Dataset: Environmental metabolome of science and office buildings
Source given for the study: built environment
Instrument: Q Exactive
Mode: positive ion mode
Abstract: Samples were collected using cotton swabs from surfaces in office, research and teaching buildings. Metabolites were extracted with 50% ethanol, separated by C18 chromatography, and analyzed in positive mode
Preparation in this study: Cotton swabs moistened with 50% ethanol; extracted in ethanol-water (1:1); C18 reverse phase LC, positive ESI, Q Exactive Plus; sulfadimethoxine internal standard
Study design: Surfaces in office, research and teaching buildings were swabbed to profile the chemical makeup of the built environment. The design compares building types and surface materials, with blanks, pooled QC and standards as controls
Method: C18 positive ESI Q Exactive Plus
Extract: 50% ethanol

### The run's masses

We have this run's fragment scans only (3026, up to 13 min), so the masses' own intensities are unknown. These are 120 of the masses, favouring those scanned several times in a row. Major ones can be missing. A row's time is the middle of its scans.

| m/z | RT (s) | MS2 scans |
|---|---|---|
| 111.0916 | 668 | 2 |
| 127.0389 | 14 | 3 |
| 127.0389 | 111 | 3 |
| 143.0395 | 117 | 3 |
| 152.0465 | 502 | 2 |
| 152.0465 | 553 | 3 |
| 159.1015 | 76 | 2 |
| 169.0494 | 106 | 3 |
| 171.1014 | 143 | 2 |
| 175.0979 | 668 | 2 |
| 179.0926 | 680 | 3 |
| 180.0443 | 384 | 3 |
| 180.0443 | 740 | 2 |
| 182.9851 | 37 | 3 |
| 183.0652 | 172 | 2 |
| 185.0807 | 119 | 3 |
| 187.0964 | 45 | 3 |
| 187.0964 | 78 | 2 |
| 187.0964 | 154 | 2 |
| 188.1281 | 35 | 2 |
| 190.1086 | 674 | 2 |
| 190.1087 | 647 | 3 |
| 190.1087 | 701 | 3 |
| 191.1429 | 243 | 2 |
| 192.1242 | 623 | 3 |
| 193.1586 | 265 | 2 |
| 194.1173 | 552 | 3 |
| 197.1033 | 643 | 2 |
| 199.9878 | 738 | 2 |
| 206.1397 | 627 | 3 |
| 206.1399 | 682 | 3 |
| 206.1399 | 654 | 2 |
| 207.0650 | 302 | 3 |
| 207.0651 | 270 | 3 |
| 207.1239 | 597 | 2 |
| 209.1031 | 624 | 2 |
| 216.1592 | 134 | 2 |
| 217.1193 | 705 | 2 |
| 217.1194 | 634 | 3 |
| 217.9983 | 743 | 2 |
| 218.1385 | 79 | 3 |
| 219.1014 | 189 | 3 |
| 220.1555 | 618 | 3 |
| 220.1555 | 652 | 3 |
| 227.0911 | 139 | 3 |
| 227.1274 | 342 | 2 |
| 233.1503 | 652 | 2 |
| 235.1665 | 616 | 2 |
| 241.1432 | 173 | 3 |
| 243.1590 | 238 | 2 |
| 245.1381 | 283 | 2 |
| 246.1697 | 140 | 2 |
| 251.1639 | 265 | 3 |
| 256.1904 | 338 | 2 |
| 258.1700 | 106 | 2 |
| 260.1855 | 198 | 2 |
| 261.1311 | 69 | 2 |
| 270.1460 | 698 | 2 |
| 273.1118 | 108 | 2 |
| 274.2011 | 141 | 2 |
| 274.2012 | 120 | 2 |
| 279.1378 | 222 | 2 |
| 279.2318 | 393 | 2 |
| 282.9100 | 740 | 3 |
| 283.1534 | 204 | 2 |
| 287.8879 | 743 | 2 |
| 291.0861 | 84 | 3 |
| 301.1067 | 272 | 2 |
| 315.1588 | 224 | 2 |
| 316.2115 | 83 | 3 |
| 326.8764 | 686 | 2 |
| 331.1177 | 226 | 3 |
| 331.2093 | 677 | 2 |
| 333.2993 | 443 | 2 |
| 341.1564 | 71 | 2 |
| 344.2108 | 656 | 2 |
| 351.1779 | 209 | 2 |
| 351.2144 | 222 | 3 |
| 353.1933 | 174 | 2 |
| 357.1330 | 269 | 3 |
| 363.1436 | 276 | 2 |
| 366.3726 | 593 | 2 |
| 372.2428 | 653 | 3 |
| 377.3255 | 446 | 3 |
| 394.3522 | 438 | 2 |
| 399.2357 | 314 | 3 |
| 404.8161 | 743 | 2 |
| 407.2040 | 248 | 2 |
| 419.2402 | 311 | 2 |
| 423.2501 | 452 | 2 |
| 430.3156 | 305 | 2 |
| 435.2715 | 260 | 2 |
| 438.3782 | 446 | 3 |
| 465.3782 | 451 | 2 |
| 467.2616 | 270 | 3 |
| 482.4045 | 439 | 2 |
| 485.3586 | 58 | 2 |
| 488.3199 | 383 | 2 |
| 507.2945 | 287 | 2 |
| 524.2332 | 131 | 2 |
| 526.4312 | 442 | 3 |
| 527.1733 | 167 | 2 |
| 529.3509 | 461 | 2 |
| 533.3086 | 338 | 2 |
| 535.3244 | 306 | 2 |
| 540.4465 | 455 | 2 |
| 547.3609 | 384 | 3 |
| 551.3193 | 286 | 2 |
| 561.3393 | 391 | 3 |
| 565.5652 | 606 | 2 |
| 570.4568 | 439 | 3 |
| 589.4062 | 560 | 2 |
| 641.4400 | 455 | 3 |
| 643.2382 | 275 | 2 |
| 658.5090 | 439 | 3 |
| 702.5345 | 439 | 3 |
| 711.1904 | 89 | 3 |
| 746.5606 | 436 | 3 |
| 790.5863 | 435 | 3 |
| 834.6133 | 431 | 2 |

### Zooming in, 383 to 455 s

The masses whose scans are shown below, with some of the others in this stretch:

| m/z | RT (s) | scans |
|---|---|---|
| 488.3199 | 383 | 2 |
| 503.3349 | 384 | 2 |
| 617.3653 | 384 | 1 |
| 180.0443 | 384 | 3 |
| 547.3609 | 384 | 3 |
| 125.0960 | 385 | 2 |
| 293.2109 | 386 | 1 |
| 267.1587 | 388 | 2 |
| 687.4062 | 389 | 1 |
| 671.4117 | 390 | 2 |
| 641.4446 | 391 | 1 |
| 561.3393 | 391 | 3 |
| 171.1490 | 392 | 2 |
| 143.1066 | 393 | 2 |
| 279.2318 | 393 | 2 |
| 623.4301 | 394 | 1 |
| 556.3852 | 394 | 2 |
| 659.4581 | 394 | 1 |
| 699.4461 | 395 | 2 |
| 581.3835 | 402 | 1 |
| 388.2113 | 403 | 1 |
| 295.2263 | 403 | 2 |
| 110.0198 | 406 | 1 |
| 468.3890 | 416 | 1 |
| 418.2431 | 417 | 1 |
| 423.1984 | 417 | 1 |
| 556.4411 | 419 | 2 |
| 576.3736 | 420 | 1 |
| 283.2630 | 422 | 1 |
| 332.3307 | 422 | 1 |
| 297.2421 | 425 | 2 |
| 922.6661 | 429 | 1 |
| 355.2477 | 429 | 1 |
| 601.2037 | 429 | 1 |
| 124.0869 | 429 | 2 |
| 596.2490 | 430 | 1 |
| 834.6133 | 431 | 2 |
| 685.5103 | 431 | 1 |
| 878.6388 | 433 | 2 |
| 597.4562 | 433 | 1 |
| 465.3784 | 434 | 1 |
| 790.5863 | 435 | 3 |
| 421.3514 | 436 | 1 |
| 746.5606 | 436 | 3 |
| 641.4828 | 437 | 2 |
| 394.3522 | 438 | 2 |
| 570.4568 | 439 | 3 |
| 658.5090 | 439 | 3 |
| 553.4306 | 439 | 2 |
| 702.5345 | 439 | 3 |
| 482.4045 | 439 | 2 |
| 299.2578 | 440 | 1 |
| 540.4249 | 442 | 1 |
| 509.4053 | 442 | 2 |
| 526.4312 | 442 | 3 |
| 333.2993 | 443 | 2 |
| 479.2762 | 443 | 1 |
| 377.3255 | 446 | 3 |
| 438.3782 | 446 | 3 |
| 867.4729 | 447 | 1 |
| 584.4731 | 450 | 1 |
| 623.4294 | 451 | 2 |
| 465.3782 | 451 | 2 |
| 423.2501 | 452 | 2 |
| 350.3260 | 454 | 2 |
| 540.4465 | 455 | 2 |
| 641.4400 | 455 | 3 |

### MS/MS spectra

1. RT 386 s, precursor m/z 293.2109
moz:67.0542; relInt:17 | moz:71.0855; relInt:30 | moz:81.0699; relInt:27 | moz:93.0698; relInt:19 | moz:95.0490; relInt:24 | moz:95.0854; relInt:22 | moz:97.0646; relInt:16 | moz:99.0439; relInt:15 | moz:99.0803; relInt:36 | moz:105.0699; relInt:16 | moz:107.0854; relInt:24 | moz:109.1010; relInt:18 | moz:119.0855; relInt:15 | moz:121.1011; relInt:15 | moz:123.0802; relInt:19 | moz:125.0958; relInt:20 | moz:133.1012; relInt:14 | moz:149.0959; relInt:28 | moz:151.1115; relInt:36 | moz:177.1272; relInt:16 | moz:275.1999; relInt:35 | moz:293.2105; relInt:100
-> Ion formula C18H29O3+; adduct and structure open. Estimated probability 1.00.
Peak assignments:
- 293.2105 C18H29O3+ (precursor)
- 275.1999 C18H27O2+ (H2O lost)
- 177.1272 C12H17O+
- 151.1115 C10H15O+
- 149.0959 C10H13O+
- 133.1012 C10H13+
- 125.0958 C8H13O+
- 121.1011 C9H13+
- 119.0855 C9H11+
- 109.1010 C8H13+
- 107.0854 C8H11+
- 105.0699 C8H9+
- 99.0803 C6H11O+
- 99.0439 C5H7O2+
- 97.0646 C6H9O+
- 95.0854 C7H11+
- 95.0490 C6H7O+
- 93.0698 C7H9+
- 81.0699 C6H9+
- 71.0855 C5H11+
- 67.0542 C5H7+

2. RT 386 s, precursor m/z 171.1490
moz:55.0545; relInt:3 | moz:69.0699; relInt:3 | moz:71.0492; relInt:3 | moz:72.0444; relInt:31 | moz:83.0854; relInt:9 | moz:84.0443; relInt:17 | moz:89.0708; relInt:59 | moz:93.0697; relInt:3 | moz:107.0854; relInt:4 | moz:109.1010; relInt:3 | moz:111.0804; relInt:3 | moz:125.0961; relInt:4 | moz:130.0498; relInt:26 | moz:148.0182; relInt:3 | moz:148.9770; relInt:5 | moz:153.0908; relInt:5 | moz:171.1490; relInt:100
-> Ion C9H19N2O+, likely [M+H]+ of C9H18N2O; structure open. Estimated probability 0.92.
Peak assignments:
- 171.1490 C9H19N2O+ (precursor)
- 125.0961 C8H13O+ (CH6N2 lost)
- 111.0804 C7H11O+ (C2H8N2 lost)
- 109.1010 C8H13+ (CH6N2O lost)
- 107.0854 C8H11+
- 93.0697 C7H9+
- 89.0708 C3H9N2O+ (C6H10 lost)
- 84.0443 C4H6NO+ (C5H13N lost)
- 83.0854 C6H11+ (C3H8N2O lost)
- 72.0444 C3H6NO+ (C6H13N lost)
- 71.0492 C4H7O+
- 69.0699 C5H9+
- 55.0545 C4H7+
Candidates for C9H18N2O [M+H]+, with the chance of each:
- 3-Cyclohexyl-1,1-dimethylurea, CN(C)C(=O)NC1CCCCC1 14%
- none of these 86%

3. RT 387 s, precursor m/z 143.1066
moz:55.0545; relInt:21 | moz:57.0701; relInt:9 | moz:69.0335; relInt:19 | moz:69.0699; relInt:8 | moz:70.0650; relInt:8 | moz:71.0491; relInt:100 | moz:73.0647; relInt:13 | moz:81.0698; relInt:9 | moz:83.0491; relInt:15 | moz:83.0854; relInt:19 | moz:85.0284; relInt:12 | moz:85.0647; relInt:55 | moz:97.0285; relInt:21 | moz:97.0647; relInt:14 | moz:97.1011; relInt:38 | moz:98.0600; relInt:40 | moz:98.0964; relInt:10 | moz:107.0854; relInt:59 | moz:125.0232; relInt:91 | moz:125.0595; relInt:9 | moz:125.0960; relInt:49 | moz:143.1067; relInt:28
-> Ion formula C8H15O2+; adduct and structure open. Estimated probability 1.00.
Peak assignments:
- 143.1067 C8H15O2+ (precursor)
- 125.0960 C8H13O+ (H2O lost)
- 107.0854 C8H11+ (2 H2O lost)
- 97.1011 C7H13+ (CH2O2 lost)
- 97.0647 C6H9O+ (C2H6O lost)
- 85.0647 C5H9O+ (C3H6O lost)
- 85.0284 C4H5O2+ (C4H10 lost)
- 83.0854 C6H11+ (C2H4O2 lost)
- 83.0491 C5H7O+ (C3H8O lost)
- 81.0698 C6H9+ (C2H6O2 lost)
- 73.0647 C4H9O+ (C4H6O lost)
- 71.0491 C4H7O+ (C4H8O lost)
- 69.0699 C5H9+ (C3H6O2 lost)
- 69.0335 C4H5O+ (C4H10O lost)
- 57.0701 C4H9+ (C4H6O2 lost)
- 55.0545 C4H7+ (C4H8O2 lost)

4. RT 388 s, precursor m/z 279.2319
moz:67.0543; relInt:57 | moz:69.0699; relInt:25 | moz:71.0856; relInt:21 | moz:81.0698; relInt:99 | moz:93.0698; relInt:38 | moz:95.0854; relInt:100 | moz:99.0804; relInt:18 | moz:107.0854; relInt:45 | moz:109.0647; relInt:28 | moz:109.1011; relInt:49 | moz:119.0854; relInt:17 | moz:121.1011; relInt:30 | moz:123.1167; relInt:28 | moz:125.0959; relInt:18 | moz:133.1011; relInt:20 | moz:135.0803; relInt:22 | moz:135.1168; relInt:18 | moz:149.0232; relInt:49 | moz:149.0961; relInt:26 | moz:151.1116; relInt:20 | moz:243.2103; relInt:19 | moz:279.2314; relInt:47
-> Ion formula C18H31O2+; adduct and structure open. Estimated probability 1.00. Likely class: Fatty Acyls.
Peak assignments:
- 279.2314 C18H31O2+ (precursor)
- 243.2103 C18H27+ (2 H2O lost)
- 151.1116 C10H15O+
- 149.0961 C10H13O+
- 135.1168 C10H15+
- 135.0803 C9H11O+
- 133.1011 C10H13+
- 125.0959 C8H13O+
- 123.1167 C9H15+
- 121.1011 C9H13+
- 119.0854 C9H11+
- 109.1011 C8H13+
- 109.0647 C7H9O+
- 107.0854 C8H11+
- 99.0804 C6H11O+
- 95.0854 C7H11+
- 93.0698 C7H9+
- 81.0698 C6H9+
- 71.0856 C5H11+
- 69.0699 C5H9+
- 67.0543 C5H7+

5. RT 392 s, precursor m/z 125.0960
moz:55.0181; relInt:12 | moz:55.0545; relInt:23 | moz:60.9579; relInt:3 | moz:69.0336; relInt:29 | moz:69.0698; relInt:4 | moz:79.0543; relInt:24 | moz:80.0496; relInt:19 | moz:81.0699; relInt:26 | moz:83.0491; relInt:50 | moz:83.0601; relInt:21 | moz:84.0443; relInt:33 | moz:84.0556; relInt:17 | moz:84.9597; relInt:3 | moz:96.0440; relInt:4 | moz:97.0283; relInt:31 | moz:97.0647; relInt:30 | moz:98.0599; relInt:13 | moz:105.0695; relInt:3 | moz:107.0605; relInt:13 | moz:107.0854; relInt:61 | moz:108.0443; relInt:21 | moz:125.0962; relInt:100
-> Ion formula C8H13O+; adduct and structure open. Estimated probability 1.00.
Peak assignments:
- 125.0962 C8H13O+ (precursor)
- 107.0854 C8H11+ (H2O lost)
- 97.0647 C6H9O+ (C2H4 lost)
- 83.0491 C5H7O+ (C3H6 lost)
- 81.0699 C6H9+ (C2H4O lost)
- 79.0543 C6H7+ (C2H6O lost)
- 69.0698 C5H9+ (C3H4O lost)
- 69.0336 C4H5O+ (C4H8 lost)
- 55.0545 C4H7+ (C4H6O lost)
- 55.0181 C3H3O+ (C5H10 lost)

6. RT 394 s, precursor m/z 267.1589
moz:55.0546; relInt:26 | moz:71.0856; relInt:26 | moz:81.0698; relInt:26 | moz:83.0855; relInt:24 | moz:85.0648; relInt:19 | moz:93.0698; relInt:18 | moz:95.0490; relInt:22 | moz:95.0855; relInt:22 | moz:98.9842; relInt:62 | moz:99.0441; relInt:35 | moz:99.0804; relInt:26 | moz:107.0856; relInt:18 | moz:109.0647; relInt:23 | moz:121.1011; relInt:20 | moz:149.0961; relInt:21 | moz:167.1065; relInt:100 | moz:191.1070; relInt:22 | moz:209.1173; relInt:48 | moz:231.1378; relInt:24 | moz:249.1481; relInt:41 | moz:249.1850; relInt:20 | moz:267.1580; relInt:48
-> Ion formula C15H23O4+; adduct and structure open. Estimated probability 1.00.
Peak assignments:
- 267.1580 C15H23O4+ (precursor)
- 249.1481 C15H21O3+ (H2O lost)
- 231.1378 C15H19O2+ (2 H2O lost)
- 209.1173 C12H17O3+ (C3H6O lost)
- 191.1070 C12H15O2+ (C3H8O2 lost)
- 167.1065 C10H15O2+
- 149.0961 C10H13O+
- 121.1011 C9H13+
- 109.0647 C7H9O+
- 107.0856 C8H11+
- 99.0804 C6H11O+
- 99.0441 C5H7O2+
- 95.0855 C7H11+
- 95.0490 C6H7O+
- 93.0698 C7H9+
- 85.0648 C5H9O+
- 83.0855 C6H11+
- 81.0698 C6H9+
- 71.0856 C5H11+
- 55.0546 C4H7+

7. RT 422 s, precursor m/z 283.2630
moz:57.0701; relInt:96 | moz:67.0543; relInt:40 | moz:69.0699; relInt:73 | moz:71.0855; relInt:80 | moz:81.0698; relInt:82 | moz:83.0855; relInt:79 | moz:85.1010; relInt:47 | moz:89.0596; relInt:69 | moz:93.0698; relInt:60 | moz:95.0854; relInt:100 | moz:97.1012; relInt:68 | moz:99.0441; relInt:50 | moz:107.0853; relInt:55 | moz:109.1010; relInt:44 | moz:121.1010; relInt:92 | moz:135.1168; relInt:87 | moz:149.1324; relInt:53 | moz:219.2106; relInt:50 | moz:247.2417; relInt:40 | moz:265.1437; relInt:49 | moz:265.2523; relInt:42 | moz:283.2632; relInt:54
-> Ion formula C18H35O2+; adduct and structure open. Estimated probability 1.00.
Peak assignments:
- 283.2632 C18H35O2+ (precursor)
- 265.2523 C18H33O+ (H2O lost)
- 247.2417 C18H31+ (2 H2O lost)
- 219.2106 C16H27+
- 149.1324 C11H17+
- 135.1168 C10H15+
- 121.1010 C9H13+
- 109.1010 C8H13+
- 107.0853 C8H11+
- 99.0441 C5H7O2+
- 97.1012 C7H13+
- 95.0854 C7H11+
- 93.0698 C7H9+
- 85.1010 C6H13+
- 83.0855 C6H11+
- 81.0698 C6H9+
- 71.0855 C5H11+
- 69.0699 C5H9+
- 67.0543 C5H7+
- 57.0701 C4H9+

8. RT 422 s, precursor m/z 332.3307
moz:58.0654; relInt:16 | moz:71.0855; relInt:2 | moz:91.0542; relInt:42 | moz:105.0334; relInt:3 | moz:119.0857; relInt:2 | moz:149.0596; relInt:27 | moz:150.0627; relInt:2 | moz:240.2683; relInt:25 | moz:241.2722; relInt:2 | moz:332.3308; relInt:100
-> Ion formula C23H42N+; adduct and structure open. Estimated probability 1.00.
Peak assignments:
- 332.3308 C23H42N+ (precursor)
- 240.2683 C16H34N+ (C7H8 lost)
- 119.0857 C9H11+
- 91.0542 C7H7+
- 71.0855 C5H11+
- 58.0654 C3H8N+

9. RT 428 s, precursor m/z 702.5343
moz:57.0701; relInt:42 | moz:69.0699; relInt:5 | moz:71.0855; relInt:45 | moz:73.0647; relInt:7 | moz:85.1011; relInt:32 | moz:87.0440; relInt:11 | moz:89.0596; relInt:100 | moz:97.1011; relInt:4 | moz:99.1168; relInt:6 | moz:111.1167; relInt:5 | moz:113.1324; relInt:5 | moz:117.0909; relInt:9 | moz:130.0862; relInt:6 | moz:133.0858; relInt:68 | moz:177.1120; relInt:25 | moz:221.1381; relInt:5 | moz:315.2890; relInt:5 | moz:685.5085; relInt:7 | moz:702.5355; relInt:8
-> Ion C35H76NO12+, likely [M+NH4]+ of C35H72O12; structure open. Estimated probability 0.96. Likely class: Organooxygen compounds.
Peak assignments:
- 702.5355 C35H76NO12+ (precursor)
- 685.5085 C35H73O12+ (NH3 lost)
- 315.2890 C19H39O3+
- 221.1381 C10H21O5+
- 177.1120 C8H17O4+
- 133.0858 C6H13O3+
- 117.0909 C6H13O2+
- 113.1324 C8H17+
- 111.1167 C8H15+
- 99.1168 C7H15+
- 97.1011 C7H13+
- 89.0596 C4H9O2+
- 87.0440 C4H7O2+
- 85.1011 C6H13+
- 73.0647 C4H9O+
- 71.0855 C5H11+
- 69.0699 C5H9+
- 57.0701 C4H9+

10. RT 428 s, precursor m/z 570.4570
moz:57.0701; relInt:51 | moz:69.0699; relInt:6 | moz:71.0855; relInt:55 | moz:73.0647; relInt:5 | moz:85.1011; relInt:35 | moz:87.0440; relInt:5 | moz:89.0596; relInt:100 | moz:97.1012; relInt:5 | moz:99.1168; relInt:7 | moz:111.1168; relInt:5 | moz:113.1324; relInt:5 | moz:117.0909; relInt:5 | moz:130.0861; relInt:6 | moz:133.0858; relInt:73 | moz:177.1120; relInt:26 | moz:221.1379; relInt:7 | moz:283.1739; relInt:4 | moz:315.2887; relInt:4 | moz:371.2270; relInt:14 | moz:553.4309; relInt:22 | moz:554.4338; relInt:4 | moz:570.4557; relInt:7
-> Ion formula C29H64NO9+; adduct and structure open. Estimated probability 1.00. Likely class: Organooxygen compounds.
Peak assignments:
- 570.4557 C29H64NO9+ (precursor)
- 553.4309 C29H61O9+ (NH3 lost)
- 371.2270 C16H35O9+
- 283.1739 C12H27O7+
- 221.1379 C10H21O5+
- 177.1120 C8H17O4+
- 133.0858 C6H13O3+
- 117.0909 C6H13O2+
- 113.1324 C8H17+
- 111.1168 C8H15+
- 99.1168 C7H15+
- 97.1012 C7H13+
- 89.0596 C4H9O2+
- 87.0440 C4H7O2+
- 85.1011 C6H13+
- 73.0647 C4H9O+
- 71.0855 C5H11+
- 69.0699 C5H9+
- 57.0701 C4H9+

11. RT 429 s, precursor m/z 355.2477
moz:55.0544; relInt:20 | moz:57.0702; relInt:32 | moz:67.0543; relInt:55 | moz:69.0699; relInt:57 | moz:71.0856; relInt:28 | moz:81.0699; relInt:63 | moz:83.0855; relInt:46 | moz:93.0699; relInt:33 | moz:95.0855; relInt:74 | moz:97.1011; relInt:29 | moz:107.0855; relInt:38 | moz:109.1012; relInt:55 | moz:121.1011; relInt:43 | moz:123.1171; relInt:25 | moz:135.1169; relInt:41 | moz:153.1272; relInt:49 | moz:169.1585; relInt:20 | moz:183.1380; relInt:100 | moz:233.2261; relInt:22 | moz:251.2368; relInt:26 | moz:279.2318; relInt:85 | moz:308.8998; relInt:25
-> Ion formula C20H35O5+; adduct and structure open. Estimated probability 0.90.
Peak assignments:
- 279.2318 C18H31O2+ (C2H4O3 lost)
- 251.2368 C17H31O+
- 233.2261 C17H29+
- 183.1380 C11H19O2+
- 169.1585 C11H21O+
- 153.1272 C10H17O+
- 135.1169 C10H15+
- 123.1171 C9H15+
- 121.1011 C9H13+
- 109.1012 C8H13+
- 107.0855 C8H11+
- 97.1011 C7H13+
- 95.0855 C7H11+
- 93.0699 C7H9+
- 83.0855 C6H11+
- 81.0699 C6H9+
- 71.0856 C5H11+
- 69.0699 C5H9+
- 67.0543 C5H7+
- 57.0702 C4H9+
- 55.0544 C4H7+

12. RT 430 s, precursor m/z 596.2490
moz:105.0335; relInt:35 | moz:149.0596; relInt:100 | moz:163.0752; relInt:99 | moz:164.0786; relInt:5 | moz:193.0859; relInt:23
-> Ion C32H38NO10+, likely [M+NH4]+ of C32H34O10; structure open. Estimated probability 0.90.
Peak assignments:
- 193.0859 C11H13O3+
- 163.0752 C10H11O2+
- 149.0596 C9H9O2+
- 105.0335 C7H5O+

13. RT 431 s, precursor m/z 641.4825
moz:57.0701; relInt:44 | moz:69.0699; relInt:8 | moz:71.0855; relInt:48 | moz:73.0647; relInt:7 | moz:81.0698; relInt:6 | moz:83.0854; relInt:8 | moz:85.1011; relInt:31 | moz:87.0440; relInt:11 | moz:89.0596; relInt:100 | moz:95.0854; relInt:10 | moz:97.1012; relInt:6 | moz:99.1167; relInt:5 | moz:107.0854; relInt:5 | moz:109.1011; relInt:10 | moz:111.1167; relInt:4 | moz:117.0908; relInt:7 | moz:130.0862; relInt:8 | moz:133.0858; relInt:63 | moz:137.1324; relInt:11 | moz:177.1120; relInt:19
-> Ion C33H69O11+, likely [M+H]+ of C33H68O11; structure open. Estimated probability 0.97. Likely class: Organooxygen compounds.
Peak assignments:
- 177.1120 C8H17O4+
- 137.1324 C10H17+
- 133.0858 C6H13O3+
- 117.0908 C6H13O2+
- 111.1167 C8H15+
- 109.1011 C8H13+
- 107.0854 C8H11+
- 99.1167 C7H15+
- 97.1012 C7H13+
- 95.0854 C7H11+
- 89.0596 C4H9O2+
- 87.0440 C4H7O2+
- 85.1011 C6H13+
- 83.0854 C6H11+
- 81.0698 C6H9+
- 73.0647 C4H9O+
- 71.0855 C5H11+
- 69.0699 C5H9+
- 57.0701 C4H9+

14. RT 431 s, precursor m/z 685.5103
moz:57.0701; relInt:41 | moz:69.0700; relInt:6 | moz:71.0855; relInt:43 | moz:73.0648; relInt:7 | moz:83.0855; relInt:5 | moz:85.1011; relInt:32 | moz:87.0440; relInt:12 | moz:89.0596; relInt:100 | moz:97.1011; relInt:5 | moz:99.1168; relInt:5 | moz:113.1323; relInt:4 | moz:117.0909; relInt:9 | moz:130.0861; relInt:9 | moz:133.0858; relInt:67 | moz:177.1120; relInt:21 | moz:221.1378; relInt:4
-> Ion formula C35H73O12+; adduct and structure open. Estimated probability 0.99.
Peak assignments:
- 221.1378 C10H21O5+
- 177.1120 C8H17O4+
- 133.0858 C6H13O3+
- 117.0909 C6H13O2+
- 113.1323 C8H17+
- 99.1168 C7H15+
- 97.1011 C7H13+
- 89.0596 C4H9O2+
- 87.0440 C4H7O2+
- 85.1011 C6H13+
- 83.0855 C6H11+
- 73.0648 C4H9O+
- 71.0855 C5H11+
- 69.0700 C5H9+
- 57.0701 C4H9+

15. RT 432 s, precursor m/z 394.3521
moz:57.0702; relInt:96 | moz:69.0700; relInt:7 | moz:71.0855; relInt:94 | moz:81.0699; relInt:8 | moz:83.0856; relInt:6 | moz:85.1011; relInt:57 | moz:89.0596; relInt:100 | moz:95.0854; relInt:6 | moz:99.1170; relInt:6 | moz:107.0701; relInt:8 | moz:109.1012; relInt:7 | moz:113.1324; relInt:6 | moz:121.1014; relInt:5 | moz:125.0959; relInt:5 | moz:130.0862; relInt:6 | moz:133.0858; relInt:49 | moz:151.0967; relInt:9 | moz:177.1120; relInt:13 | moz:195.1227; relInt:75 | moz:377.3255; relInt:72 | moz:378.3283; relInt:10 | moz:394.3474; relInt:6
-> Ion C21H48NO5+, likely [M+NH4]+ of C21H44O5; structure open. Estimated probability 0.98.
Peak assignments:
- 377.3255 C21H45O5+ (NH3 lost)
- 195.1227 C8H19O5+
- 151.0967 C6H15O4+
- 125.0959 C8H13O+
- 121.1014 C9H13+
- 113.1324 C8H17+
- 109.1012 C8H13+
- 107.0701 C4H11O3+
- 99.1170 C7H15+
- 95.0854 C7H11+
- 85.1011 C6H13+
- 83.0856 C6H11+
- 81.0699 C6H9+
- 71.0855 C5H11+
- 69.0700 C5H9+
- 57.0702 C4H9+

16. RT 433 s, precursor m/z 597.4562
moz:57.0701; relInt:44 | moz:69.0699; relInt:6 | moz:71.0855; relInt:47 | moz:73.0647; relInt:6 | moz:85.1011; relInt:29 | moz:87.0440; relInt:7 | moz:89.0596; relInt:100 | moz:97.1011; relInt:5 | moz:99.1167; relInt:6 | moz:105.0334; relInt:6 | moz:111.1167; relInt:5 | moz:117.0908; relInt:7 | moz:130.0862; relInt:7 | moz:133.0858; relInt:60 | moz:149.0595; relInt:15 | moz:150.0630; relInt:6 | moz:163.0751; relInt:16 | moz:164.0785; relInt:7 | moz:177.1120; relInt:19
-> Ion formula C31H65O10+; adduct and structure open. Estimated probability 0.99. Likely class: Organooxygen compounds.
Peak assignments:
- 177.1120 C8H17O4+
- 163.0751 C10H11O2+
- 149.0595 C9H9O2+
- 133.0858 C6H13O3+
- 117.0908 C6H13O2+
- 111.1167 C8H15+
- 105.0334 C7H5O+
- 99.1167 C7H15+
- 97.1011 C7H13+
- 89.0596 C4H9O2+
- 87.0440 C4H7O2+
- 85.1011 C6H13+
- 73.0647 C4H9O+
- 71.0855 C5H11+
- 69.0699 C5H9+
- 57.0701 C4H9+

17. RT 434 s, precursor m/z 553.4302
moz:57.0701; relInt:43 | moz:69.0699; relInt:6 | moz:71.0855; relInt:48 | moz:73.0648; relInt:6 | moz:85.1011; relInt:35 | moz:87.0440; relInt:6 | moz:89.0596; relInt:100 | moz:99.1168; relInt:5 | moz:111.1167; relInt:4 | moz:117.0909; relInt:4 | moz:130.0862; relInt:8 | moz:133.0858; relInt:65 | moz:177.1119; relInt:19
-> Ion C29H61O9+, likely [M+H]+ of C29H60O9; structure open. Estimated probability 0.99. Likely class: Organooxygen compounds.
Peak assignments:
- 177.1119 C8H17O4+
- 133.0858 C6H13O3+
- 117.0909 C6H13O2+
- 111.1167 C8H15+
- 99.1168 C7H15+
- 89.0596 C4H9O2+
- 87.0440 C4H7O2+
- 85.1011 C6H13+
- 73.0648 C4H9O+
- 71.0855 C5H11+
- 69.0699 C5H9+
- 57.0701 C4H9+
Candidates for C29H60O9 [M+H]+, with the chance of each:
- CCCCCCCCCCCCCOCCOCCOCCOCCOCCOCCOCCOCCO 27%
- CCCCCCC(C)CCCCCOCCOCCOCCOCCOCCOCCOCCOCCO (in silico) 3%
- none of these 70%

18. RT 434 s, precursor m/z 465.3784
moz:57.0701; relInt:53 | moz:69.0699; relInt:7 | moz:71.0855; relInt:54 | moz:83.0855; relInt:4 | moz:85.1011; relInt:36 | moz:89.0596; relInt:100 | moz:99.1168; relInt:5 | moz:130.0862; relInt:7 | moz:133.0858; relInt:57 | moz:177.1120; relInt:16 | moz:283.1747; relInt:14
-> Ion C25H53O7+, likely [M+H]+ of C25H52O7; structure open. Estimated probability 0.97.
Peak assignments:
- 283.1747 C12H27O7+
- 99.1168 C7H15+
- 85.1011 C6H13+
- 83.0855 C6H11+
- 71.0855 C5H11+
- 69.0699 C5H9+
- 57.0701 C4H9+

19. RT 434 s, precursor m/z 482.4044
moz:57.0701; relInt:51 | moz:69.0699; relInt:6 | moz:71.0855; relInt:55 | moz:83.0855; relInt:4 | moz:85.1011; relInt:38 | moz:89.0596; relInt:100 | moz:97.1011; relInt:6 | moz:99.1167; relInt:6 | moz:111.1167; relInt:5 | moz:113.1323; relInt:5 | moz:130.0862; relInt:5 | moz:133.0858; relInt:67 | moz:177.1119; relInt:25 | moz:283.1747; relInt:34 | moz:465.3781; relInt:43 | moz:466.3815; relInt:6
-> Ion C25H56NO7+, likely [M+NH4]+ of C25H52O7; structure open. Estimated probability 0.99.
Peak assignments:
- 465.3781 C25H53O7+ (NH3 lost)
- 283.1747 C12H27O7+
- 113.1323 C8H17+
- 111.1167 C8H15+
- 99.1167 C7H15+
- 97.1011 C7H13+
- 85.1011 C6H13+
- 83.0855 C6H11+
- 71.0855 C5H11+
- 69.0699 C5H9+
- 57.0701 C4H9+

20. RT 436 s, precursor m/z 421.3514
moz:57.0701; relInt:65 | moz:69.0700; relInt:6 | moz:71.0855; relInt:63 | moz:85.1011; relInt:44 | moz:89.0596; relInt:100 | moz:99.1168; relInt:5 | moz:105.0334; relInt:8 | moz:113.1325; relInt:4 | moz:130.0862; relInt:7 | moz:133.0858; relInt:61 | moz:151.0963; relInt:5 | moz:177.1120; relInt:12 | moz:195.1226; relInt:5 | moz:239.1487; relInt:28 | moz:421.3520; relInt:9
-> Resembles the [M+H]+ spectrum of Laureth-5 (CCCCCCCCCCCCOCCOCCOCCOCCOCCO, m/z 407.3367); the precursor differs by +CH2. Ion C23H49O6+, neutral C23H48O6. Probably one more CH2 (methylated form or homolog); the site is not known. The link is tentative.
Peak assignments:
- 421.3520 C23H49O6+ (precursor)
- 239.1487 C10H23O6+
- 195.1226 C8H19O5+
- 151.0963 C6H15O4+
- 113.1325 C8H17+
- 99.1168 C7H15+
- 85.1011 C6H13+
- 71.0855 C5H11+
- 69.0700 C5H9+
- 57.0701 C4H9+

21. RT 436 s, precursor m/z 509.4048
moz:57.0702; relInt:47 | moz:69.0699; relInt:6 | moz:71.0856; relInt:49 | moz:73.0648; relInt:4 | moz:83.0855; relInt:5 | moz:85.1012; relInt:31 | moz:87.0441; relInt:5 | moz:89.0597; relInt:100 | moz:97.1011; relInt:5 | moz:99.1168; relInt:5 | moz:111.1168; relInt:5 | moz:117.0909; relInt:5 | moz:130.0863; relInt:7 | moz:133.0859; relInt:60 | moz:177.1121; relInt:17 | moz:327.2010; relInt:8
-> Ion C27H57O8+, likely [M+H]+ of C27H56O8; structure open. Estimated probability 0.98.
Peak assignments:
- 327.2010 C14H31O8+
- 117.0909 C6H13O2+
- 111.1168 C8H15+
- 99.1168 C7H15+
- 97.1011 C7H13+
- 87.0441 C4H7O2+
- 85.1012 C6H13+
- 83.0855 C6H11+
- 73.0648 C4H9O+
- 71.0856 C5H11+
- 69.0699 C5H9+
- 57.0702 C4H9+

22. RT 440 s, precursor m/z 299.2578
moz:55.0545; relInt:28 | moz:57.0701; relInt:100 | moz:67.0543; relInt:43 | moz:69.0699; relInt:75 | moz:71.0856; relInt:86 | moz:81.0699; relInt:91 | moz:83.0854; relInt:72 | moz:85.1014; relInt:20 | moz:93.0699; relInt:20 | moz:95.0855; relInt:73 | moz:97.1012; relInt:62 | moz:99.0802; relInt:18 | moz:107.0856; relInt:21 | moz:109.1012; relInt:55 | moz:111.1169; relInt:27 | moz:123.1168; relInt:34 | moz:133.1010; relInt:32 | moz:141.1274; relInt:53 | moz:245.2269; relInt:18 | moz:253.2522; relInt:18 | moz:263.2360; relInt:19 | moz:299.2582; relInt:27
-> Ion formula C18H35O3+; adduct and structure open. Estimated probability 1.00.
Peak assignments:
- 299.2582 C18H35O3+ (precursor)
- 263.2360 C18H31O+ (2 H2O lost)
- 253.2522 C17H33O+ (CH2O2 lost)
- 245.2269 C18H29+ (3 H2O lost)
- 141.1274 C9H17O+
- 133.1010 C10H13+
- 123.1168 C9H15+
- 111.1169 C8H15+
- 109.1012 C8H13+
- 107.0856 C8H11+
- 99.0802 C6H11O+
- 97.1012 C7H13+
- 95.0855 C7H11+
- 93.0699 C7H9+
- 85.1014 C6H13+
- 83.0854 C6H11+
- 81.0699 C6H9+
- 71.0856 C5H11+
- 69.0699 C5H9+
- 67.0543 C5H7+
- 57.0701 C4H9+
- 55.0545 C4H7+

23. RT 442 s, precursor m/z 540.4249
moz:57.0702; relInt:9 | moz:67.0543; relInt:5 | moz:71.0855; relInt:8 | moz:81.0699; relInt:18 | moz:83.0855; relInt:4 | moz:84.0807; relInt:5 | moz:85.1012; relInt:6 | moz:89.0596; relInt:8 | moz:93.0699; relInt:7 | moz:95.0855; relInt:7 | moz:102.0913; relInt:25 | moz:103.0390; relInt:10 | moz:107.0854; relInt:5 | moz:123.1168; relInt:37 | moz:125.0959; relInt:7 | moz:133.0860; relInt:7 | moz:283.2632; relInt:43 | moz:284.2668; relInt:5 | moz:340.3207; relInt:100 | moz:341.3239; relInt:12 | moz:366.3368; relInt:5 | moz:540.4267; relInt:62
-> Ion C31H58NO6+, likely [M+H]+ of C31H57NO6; structure open. Estimated probability 0.91.
Peak assignments:
- 540.4267 C31H58NO6+ (precursor)
- 366.3368 C23H44NO2+
- 340.3207 C21H42NO2+
- 283.2632 C18H35O2+
- 125.0959 C8H13O+
- 123.1168 C9H15+
- 107.0854 C8H11+
- 103.0390 C4H7O3+
- 102.0913 C5H12NO+
- 95.0855 C7H11+
- 93.0699 C7H9+
- 85.1012 C6H13+
- 84.0807 C5H10N+
- 83.0855 C6H11+
- 81.0699 C6H9+
- 71.0855 C5H11+
- 67.0543 C5H7+
- 57.0702 C4H9+
Candidates for C31H57NO6 [M+H]+, with the chance of each:
- CCCCCCCCCCCCCCCC(=O)OCCN1C(C)(C)CC(OC(=O)CCC(=O)O)CC1(C)C (in silico) 23%
- none of these 77%

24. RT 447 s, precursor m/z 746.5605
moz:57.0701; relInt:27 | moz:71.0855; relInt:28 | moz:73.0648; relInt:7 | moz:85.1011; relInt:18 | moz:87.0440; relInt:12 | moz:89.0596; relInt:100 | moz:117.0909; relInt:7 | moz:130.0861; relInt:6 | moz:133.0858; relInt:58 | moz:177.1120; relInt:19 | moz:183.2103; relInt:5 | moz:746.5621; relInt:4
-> Ion C37H80NO13+, likely [M+NH4]+ of C37H76O13; structure open. Estimated probability 0.97.
Peak assignments:
- 746.5621 C37H80NO13+ (precursor)
- 183.2103 C13H27+
- 177.1120 C8H17O4+
- 133.0858 C6H13O3+
- 117.0909 C6H13O2+
- 89.0596 C4H9O2+
- 87.0440 C4H7O2+
- 85.1011 C6H13+
- 73.0648 C4H9O+
- 71.0855 C5H11+
- 57.0701 C4H9+

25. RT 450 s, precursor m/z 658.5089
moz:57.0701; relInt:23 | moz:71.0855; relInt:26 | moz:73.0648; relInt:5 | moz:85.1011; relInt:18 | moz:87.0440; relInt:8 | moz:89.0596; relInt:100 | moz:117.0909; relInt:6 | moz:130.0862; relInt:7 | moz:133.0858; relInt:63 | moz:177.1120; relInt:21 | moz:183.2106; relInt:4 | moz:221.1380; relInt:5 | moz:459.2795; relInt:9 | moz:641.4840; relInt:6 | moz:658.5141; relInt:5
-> This mass peaks at the same time as that of scan 13, and the two masses fit one molecule, C33H68O11, as [M+H]+ there and [M+NH4]+ here. So this ion is probably C33H72NO11+.
Peak assignments:
- 658.5141 C33H72NO11+ (precursor)
- 641.4840 C33H69O11+ (NH3 lost)
- 459.2795 C20H43O11+
- 221.1380 C10H21O5+
- 183.2106 C13H27+
- 177.1120 C8H17O4+
- 133.0858 C6H13O3+
- 117.0909 C6H13O2+
- 89.0596 C4H9O2+
- 87.0440 C4H7O2+
- 85.1011 C6H13+
- 73.0648 C4H9O+
- 71.0855 C5H11+
- 57.0701 C4H9+

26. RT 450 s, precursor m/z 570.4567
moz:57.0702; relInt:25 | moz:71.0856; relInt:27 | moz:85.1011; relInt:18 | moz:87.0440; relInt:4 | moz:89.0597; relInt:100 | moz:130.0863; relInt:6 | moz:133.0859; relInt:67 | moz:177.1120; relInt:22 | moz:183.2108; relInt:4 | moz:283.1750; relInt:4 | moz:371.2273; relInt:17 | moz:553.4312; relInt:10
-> This mass peaks at the same time as that of scan 17, and the two masses fit one molecule, C29H60O9, as [M+H]+ there and [M+NH4]+ here. That would make the ion C29H64NO9+.
Peak assignments:
- 553.4312 C29H61O9+ (NH3 lost)
- 371.2273 C16H35O9+
- 283.1750 C12H27O7+
- 183.2108 C13H27+
- 177.1120 C8H17O4+
- 133.0859 C6H13O3+
- 89.0597 C4H9O2+
- 87.0440 C4H7O2+
- 85.1011 C6H13+
- 71.0856 C5H11+
- 57.0702 C4H9+

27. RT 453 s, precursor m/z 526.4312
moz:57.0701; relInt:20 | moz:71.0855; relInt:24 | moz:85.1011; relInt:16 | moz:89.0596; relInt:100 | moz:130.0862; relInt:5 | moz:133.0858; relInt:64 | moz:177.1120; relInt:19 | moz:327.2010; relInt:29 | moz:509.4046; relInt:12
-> This mass peaks at the same time as that of scan 21, and together they fit one molecule, C27H56O8, as [M+H]+ there and [M+NH4]+ here. Tentatively CCCCCCCCCCCCCOCCOCCOCCOCCOCCOCCOCCO or a related isomer (C27H56O8, [M+NH4]+). Estimated probability 0.69.
Peak assignments:
- 509.4046 C27H57O8+ (NH3 lost)
- 327.2010 C14H31O8+
- 85.1011 C6H13+
- 71.0855 C5H11+
- 57.0701 C4H9+

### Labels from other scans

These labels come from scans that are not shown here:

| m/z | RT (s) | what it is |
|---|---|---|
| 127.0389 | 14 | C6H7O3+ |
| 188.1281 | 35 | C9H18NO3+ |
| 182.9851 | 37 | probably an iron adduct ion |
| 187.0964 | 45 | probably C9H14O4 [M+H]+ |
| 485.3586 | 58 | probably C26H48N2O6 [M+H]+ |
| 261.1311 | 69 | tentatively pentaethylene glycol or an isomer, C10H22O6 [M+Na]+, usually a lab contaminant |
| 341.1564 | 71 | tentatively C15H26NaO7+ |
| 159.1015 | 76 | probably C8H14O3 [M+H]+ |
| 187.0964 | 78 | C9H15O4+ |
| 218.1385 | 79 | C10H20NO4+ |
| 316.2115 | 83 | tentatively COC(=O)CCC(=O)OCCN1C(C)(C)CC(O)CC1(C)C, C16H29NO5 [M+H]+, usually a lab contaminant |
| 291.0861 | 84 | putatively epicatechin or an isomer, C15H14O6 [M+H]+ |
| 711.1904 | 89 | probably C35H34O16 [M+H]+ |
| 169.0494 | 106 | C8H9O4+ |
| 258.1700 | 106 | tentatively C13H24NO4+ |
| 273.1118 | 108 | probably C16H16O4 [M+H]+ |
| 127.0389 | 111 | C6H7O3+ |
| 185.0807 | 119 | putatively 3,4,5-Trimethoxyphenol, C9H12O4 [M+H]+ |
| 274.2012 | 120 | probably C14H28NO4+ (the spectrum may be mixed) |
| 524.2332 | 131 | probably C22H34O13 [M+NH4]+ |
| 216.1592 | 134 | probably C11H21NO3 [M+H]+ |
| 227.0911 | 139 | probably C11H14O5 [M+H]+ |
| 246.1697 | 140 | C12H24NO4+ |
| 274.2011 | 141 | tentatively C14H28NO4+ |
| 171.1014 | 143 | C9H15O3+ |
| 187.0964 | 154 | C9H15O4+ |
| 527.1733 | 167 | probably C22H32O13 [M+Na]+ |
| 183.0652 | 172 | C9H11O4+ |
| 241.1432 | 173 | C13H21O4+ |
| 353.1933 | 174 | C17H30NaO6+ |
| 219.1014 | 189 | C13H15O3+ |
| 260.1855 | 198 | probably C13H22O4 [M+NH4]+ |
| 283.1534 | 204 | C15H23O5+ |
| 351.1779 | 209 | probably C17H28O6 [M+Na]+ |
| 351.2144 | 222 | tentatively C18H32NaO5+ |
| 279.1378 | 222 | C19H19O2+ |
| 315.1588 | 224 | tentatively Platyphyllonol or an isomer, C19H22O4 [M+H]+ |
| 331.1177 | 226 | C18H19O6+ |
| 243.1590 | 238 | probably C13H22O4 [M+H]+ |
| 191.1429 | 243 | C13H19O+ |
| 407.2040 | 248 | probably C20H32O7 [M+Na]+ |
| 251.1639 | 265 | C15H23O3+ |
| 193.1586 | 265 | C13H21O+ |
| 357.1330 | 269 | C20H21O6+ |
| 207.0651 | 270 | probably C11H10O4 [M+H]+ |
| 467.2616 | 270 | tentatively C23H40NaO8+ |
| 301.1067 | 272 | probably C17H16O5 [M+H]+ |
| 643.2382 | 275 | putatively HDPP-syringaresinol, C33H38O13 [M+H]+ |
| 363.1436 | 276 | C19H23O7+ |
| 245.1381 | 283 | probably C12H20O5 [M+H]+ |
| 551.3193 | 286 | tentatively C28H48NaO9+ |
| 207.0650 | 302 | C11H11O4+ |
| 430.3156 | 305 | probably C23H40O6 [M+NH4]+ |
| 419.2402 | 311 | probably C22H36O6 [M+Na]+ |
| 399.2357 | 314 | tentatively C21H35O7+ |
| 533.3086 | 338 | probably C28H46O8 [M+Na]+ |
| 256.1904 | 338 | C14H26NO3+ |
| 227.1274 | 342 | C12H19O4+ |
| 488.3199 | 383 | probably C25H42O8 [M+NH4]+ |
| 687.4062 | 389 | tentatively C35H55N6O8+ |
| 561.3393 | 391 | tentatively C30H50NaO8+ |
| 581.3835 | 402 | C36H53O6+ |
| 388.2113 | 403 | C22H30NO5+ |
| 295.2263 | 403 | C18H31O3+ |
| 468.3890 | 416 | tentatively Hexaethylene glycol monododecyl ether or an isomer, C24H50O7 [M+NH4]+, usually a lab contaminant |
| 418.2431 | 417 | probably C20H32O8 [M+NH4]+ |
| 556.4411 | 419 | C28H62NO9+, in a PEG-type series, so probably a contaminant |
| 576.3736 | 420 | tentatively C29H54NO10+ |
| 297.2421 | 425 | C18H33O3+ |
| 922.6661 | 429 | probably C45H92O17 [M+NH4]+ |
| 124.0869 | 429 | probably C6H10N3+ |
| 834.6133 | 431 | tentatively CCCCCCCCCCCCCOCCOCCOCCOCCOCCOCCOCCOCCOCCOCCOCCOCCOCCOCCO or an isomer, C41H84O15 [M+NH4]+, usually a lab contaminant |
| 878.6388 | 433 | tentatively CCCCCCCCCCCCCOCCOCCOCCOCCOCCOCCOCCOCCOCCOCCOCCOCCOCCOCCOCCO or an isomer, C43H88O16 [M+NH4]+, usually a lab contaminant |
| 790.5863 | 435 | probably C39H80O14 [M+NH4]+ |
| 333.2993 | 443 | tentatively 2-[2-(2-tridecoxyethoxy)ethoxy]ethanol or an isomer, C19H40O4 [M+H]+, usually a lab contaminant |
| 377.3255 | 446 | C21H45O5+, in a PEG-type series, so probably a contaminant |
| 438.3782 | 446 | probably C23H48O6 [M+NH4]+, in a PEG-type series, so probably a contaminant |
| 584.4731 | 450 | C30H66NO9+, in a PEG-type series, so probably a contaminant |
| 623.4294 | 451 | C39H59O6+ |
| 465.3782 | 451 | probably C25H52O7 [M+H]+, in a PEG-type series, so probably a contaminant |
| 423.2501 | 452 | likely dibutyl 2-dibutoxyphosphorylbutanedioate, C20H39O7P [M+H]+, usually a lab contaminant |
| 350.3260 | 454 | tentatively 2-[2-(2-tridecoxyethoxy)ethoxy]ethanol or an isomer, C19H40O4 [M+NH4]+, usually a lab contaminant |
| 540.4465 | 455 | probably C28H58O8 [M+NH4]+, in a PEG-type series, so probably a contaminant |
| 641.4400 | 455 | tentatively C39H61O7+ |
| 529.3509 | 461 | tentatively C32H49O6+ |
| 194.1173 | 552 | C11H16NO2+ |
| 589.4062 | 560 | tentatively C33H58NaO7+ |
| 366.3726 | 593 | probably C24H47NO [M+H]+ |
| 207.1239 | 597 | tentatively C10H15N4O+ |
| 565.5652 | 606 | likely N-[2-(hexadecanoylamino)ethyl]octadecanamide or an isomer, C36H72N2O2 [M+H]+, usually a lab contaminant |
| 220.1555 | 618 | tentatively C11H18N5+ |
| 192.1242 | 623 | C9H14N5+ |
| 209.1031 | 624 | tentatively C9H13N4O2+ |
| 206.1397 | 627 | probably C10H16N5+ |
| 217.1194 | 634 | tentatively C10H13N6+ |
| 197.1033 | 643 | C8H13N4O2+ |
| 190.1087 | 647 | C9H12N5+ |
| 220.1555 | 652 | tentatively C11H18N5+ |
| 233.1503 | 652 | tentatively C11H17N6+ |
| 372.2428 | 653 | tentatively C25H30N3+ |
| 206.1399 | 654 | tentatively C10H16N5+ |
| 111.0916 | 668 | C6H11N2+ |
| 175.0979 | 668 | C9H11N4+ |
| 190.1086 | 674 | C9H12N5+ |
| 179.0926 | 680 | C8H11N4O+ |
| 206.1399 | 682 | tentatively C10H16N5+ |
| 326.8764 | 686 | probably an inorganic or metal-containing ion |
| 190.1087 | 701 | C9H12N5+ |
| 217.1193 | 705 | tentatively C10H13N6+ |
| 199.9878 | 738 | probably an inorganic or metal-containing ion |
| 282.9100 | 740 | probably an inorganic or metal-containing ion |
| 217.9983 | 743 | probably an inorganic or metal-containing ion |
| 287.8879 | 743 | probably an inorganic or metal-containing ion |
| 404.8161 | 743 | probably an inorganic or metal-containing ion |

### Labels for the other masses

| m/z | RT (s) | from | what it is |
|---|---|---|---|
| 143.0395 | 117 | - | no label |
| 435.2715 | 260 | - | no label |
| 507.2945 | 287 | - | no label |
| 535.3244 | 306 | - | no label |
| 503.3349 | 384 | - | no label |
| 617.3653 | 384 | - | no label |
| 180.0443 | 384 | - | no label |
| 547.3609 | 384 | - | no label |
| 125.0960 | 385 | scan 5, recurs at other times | C8H13O+ (perhaps background, or a peak's tail) |
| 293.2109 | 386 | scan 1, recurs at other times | C18H29O3+ (perhaps background, or a peak's tail) |
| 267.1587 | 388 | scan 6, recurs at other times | C15H23O4+ (perhaps background, or a peak's tail) |
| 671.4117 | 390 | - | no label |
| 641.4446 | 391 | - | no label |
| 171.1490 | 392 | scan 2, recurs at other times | probably C9H18N2O [M+H]+ (perhaps background, or a peak's tail) |
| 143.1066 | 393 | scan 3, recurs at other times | C8H15O2+ (perhaps background, or a peak's tail) |
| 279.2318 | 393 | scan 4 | C18H31O2+ |
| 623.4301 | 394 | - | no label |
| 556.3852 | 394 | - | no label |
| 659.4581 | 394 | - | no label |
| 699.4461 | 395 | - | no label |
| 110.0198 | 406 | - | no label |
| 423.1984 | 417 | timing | probably [M+Na]+ of the molecule that gives 418.2431 (C20H32O8) |
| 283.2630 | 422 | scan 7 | C18H35O2+ |
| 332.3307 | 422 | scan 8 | C23H42N+ |
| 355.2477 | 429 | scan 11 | C20H35O5+ |
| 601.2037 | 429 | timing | probably [M+Na]+ of the molecule that gives 596.2490 (C32H34O10) |
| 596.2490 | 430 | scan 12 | probably C32H34O10 [M+NH4]+ |
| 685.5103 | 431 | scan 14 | C35H73O12+, in a PEG-type series, so probably a contaminant |
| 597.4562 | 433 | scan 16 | C31H65O10+, in a PEG-type series, so probably a contaminant |
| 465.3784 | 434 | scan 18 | probably C25H52O7 [M+H]+, in a PEG-type series, so probably a contaminant |
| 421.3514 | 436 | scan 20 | probably C23H48O6 [M+H]+, in a PEG-type series, so probably a contaminant |
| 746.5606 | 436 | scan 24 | probably C37H76O13 [M+NH4]+ |
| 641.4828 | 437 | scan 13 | probably C33H68O11 [M+H]+, in a PEG-type series, so probably a contaminant |
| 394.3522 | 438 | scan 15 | probably C21H44O5 [M+NH4]+, in a PEG-type series, so probably a contaminant |
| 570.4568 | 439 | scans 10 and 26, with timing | probably [M+NH4]+ of the molecule that gives 553.4306 (C29H60O9), in a PEG-type series, so probably a contaminant |
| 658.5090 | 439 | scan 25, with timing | probably [M+NH4]+ of the molecule that gives 641.4828 (C33H68O11), in a PEG-type series, so probably a contaminant |
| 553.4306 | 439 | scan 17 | probably C29H60O9 [M+H]+, in a PEG-type series, so probably a contaminant |
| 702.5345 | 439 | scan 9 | probably C35H72O12 [M+NH4]+ |
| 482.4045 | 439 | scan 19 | probably C25H52O7 [M+NH4]+, in a PEG-type series, so probably a contaminant |
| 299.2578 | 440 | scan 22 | C18H35O3+ |
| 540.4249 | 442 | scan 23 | probably C31H57NO6 [M+H]+ |
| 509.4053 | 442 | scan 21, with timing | probably [M+H]+ of the molecule that gives 526.4312 (tentatively CCCCCCCCCCCCCOCCOCCOCCOCCOCCOCCOCCO or an isomer), usually a lab contaminant |
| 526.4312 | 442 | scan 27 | tentatively CCCCCCCCCCCCCOCCOCCOCCOCCOCCOCCOCCO or an isomer, C27H56O8 [M+NH4]+, usually a lab contaminant |
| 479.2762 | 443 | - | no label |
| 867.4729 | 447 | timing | probably [2M+Na]+ of the molecule that gives 423.2501 (likely dibutyl 2-dibutoxyphosphorylbutanedioate), usually a lab contaminant |
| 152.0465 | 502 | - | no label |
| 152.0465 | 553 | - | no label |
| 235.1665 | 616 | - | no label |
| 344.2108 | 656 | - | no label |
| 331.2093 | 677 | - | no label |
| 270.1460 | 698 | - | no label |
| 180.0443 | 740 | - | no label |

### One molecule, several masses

- At 417 s, 2 masses probably come from one molecule, C20H32O8: 418.2431 [M+NH4]+ and 423.1984 [M+Na]+.
- At 430 s, 2 masses probably come from one molecule, C32H34O10: 596.2490 [M+NH4]+ and 601.2037 [M+Na]+.
- At 437 s, 2 masses probably come from one molecule, C33H68O11, in a PEG-type series, so probably a contaminant: 641.4828 [M+H]+ and 658.5090 [M+NH4]+.
- At 439 s, 2 masses probably come from one molecule, C29H60O9, in a PEG-type series, so probably a contaminant: 553.4306 [M+H]+ and 570.4568 [M+NH4]+.
- At 442 s, 2 masses probably come from one molecule, tentatively CCCCCCCCCCCCCOCCOCCOCCOCCOCCOCCOCCO or an isomer (C27H56O8), usually a lab contaminant: 526.4312 [M+NH4]+ and 509.4053 [M+H]+.
- At 452 s, 2 masses probably come from one molecule, likely dibutyl 2-dibutoxyphosphorylbutanedioate (C20H39O7P), usually a lab contaminant: 423.2501 [M+H]+ and 867.4729 [2M+Na]+.